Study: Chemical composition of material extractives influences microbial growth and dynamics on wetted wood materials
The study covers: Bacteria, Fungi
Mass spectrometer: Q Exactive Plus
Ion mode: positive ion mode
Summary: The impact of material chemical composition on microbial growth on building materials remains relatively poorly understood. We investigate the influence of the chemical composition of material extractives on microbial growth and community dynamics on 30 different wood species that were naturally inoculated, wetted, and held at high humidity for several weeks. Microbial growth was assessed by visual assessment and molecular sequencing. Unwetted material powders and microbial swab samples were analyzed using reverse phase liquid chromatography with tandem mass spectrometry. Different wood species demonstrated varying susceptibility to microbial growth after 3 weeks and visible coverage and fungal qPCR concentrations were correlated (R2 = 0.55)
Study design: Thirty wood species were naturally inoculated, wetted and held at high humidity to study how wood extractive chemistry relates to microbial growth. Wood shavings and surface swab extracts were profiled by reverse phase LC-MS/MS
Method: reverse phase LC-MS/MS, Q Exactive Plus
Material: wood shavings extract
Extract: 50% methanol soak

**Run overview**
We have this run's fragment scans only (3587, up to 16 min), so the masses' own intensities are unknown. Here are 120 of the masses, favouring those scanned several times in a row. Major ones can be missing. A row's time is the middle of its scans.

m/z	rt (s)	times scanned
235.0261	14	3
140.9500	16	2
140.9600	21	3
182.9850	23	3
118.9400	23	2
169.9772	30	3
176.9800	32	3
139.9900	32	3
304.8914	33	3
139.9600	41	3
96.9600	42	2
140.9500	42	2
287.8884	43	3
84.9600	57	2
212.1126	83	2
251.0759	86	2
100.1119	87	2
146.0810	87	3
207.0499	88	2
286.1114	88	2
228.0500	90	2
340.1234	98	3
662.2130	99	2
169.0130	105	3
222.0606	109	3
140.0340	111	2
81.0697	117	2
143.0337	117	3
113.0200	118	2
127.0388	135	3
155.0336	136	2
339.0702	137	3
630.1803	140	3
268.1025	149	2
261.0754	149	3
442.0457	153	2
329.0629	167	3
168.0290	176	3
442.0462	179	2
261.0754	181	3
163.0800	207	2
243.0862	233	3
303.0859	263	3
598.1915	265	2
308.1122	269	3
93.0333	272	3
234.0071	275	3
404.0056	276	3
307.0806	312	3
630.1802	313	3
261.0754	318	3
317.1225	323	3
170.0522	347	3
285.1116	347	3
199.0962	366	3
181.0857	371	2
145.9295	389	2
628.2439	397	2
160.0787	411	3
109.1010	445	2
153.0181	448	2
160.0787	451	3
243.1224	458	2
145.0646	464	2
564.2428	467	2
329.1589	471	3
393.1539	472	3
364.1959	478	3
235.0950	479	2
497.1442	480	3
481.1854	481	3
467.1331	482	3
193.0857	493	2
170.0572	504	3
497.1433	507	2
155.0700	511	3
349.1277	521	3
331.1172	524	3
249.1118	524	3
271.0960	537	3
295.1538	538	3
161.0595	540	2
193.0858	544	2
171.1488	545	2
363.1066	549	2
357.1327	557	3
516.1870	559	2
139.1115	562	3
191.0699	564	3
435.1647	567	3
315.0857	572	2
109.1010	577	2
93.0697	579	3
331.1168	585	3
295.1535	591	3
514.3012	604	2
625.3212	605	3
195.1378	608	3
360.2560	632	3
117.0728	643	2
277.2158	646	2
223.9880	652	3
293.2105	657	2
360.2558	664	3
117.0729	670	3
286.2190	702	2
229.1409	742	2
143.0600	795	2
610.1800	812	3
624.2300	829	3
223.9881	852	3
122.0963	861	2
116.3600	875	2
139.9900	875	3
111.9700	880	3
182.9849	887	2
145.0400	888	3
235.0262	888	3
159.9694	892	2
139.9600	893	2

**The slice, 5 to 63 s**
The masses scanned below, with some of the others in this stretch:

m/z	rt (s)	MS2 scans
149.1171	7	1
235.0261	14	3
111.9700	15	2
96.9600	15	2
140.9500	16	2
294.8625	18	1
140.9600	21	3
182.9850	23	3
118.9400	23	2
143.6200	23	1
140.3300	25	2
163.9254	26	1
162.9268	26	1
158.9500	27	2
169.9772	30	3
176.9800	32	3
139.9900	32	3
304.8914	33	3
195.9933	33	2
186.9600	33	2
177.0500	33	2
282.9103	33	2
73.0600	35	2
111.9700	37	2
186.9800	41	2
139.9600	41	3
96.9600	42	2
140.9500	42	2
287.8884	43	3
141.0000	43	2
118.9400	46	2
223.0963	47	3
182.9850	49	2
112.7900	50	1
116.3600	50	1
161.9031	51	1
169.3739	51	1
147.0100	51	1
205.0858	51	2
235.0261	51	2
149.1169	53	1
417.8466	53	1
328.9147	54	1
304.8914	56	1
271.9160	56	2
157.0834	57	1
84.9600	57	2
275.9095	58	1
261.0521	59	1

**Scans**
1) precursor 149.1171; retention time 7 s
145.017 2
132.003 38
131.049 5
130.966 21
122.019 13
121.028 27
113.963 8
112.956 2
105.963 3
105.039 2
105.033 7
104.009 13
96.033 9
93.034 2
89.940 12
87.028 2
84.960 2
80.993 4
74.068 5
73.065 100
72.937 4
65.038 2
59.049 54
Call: C7H17O3+; most likely C7H16O3 as [M+H]+. No structure assigned. Estimated probability 0.98. Likely class: Organooxygen compounds.
Peak formulas, by exact mass:
- 73.065: C4H9O+ (C3H8O2 lost)
- 59.049: C3H7O+ (C4H10O2 lost)

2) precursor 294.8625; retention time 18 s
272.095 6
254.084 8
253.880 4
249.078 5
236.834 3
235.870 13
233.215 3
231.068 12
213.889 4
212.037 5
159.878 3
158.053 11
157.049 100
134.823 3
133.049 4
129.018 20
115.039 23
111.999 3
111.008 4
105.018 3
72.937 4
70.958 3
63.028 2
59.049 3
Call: Not annotated.

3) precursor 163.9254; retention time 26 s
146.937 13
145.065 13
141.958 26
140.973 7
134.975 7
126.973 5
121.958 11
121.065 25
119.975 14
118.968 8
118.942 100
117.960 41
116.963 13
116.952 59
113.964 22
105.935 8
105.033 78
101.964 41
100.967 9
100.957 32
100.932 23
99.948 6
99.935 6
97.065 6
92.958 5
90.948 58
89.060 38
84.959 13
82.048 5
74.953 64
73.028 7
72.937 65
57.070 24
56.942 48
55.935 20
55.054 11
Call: Likely inorganic or metal-containing ion. Estimated probability 0.65.

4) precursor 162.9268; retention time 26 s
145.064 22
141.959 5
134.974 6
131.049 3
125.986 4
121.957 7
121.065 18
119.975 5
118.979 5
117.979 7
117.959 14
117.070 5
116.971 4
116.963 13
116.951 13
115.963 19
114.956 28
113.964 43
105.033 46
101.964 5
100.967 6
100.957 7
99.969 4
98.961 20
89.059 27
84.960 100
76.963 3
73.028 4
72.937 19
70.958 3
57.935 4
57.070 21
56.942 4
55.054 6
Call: Likely inorganic or metal-containing ion. Estimated probability 0.80.

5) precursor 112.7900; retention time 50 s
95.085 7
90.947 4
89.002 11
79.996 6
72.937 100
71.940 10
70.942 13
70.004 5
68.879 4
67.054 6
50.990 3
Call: No annotation.

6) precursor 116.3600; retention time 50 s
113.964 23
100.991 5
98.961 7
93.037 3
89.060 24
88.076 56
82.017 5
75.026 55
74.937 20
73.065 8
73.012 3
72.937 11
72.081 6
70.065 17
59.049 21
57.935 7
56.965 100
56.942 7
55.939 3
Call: No confident match or formula.

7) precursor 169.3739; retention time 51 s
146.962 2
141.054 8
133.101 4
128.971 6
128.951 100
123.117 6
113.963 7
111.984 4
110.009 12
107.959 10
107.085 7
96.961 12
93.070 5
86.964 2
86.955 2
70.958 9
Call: Not annotated.

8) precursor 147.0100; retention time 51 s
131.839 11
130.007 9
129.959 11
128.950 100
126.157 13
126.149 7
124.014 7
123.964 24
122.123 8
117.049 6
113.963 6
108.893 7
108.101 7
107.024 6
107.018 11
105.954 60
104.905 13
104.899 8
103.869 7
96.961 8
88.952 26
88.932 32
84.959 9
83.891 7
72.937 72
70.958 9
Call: Likely inorganic or metal-containing ion. Estimated probability 0.80.

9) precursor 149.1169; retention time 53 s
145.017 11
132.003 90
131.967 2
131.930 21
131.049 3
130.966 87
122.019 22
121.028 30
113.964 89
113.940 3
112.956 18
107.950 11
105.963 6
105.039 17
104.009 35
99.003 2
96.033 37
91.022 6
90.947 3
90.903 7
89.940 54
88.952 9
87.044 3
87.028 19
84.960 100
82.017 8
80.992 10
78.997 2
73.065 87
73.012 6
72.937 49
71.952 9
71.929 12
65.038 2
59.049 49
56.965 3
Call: C7H17O3+; most likely C7H16O3 as [M+H]+. No structure assigned. Much of the strong signal is not assigned to this ion.

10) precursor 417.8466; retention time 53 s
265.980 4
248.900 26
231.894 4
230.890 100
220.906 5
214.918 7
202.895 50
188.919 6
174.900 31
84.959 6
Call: Likely inorganic or metal-containing ion. Estimated probability 0.80.

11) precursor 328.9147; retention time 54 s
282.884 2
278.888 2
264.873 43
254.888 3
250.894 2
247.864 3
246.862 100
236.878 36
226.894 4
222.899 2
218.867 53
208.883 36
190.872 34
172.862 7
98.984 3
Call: Likely inorganic or metal-containing ion. Estimated probability 0.80.

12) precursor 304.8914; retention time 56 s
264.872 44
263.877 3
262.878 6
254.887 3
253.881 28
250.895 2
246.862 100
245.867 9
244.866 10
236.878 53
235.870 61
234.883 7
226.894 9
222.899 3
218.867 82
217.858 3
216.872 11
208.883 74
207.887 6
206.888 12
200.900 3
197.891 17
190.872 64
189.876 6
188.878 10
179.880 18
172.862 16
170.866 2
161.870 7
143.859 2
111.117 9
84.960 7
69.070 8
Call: Likely inorganic or metal-containing ion. Estimated probability 0.80.

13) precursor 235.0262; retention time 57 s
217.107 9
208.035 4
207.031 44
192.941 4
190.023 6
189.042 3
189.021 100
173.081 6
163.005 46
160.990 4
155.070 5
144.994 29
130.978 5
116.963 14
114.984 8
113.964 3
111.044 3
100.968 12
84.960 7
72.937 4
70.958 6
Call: Likely metal adduct ion. Estimated probability 0.52.

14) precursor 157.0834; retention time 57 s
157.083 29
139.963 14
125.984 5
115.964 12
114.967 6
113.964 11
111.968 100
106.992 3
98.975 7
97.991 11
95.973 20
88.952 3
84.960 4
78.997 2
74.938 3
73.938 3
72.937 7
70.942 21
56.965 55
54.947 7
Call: Best ion formula, uncertain: C6H14NaO3+. This ion alone may not settle the call. Much of the strong signal is not assigned to this ion.

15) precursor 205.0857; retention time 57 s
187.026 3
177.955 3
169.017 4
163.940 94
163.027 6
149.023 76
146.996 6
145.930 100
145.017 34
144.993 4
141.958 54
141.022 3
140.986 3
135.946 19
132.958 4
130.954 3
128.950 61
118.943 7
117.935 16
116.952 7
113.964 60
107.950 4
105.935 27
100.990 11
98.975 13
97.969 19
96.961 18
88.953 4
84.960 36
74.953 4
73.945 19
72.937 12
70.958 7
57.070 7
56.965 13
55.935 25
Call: Best ion formula, uncertain: C12H13O3+. Much of the strong signal is not assigned to this ion.

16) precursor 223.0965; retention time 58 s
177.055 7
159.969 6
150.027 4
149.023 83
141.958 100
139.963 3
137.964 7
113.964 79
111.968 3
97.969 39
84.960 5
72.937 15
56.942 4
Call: Ion formula C12H15O4+; adduct and structure open. Much of the strong signal is not assigned to this ion.

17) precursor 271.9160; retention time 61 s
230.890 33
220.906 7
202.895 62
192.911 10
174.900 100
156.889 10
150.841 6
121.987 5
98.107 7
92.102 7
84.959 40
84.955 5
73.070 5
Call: Likely inorganic or metal-containing ion. Estimated probability 0.80.

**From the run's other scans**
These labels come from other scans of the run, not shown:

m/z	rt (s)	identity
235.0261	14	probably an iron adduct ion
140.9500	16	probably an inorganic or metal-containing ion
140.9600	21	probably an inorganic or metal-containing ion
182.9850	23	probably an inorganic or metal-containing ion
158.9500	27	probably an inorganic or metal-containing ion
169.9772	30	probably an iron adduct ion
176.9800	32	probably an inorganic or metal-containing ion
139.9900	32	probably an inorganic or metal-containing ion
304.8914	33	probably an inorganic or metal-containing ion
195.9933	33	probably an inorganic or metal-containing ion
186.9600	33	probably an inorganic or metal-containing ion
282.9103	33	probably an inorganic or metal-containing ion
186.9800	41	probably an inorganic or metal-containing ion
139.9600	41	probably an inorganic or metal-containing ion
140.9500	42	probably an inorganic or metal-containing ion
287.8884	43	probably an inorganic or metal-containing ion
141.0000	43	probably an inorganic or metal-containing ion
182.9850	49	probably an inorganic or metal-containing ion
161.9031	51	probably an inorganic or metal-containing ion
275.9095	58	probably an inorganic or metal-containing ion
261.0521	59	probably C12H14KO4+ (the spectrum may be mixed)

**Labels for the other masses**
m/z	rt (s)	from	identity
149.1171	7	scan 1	probably C7H16O3 [M+H]+
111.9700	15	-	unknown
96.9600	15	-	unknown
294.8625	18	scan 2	unknown
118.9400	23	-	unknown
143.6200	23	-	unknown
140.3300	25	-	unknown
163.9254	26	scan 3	probably an inorganic or metal-containing ion
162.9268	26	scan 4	probably an inorganic or metal-containing ion
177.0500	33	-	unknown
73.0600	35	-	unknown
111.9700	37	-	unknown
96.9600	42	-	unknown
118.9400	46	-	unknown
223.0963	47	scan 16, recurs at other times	probably C12H15O4+ (the spectrum may be mixed) (perhaps background, or a peak's tail)
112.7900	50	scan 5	unknown
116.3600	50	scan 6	unknown
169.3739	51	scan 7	unknown
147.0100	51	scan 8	probably an inorganic or metal-containing ion
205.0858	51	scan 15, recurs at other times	tentatively C12H13O3+ (the spectrum may be mixed) (perhaps background, or a peak's tail)
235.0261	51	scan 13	probably a metal adduct ion
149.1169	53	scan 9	probably C7H16O3 [M+H]+ (the spectrum may be mixed)
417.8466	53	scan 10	probably an inorganic or metal-containing ion
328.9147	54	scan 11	probably an inorganic or metal-containing ion
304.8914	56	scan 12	probably an inorganic or metal-containing ion
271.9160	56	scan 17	probably an inorganic or metal-containing ion
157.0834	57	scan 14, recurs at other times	tentatively C6H14NaO3+ (the spectrum may be mixed) (perhaps background, or a peak's tail)
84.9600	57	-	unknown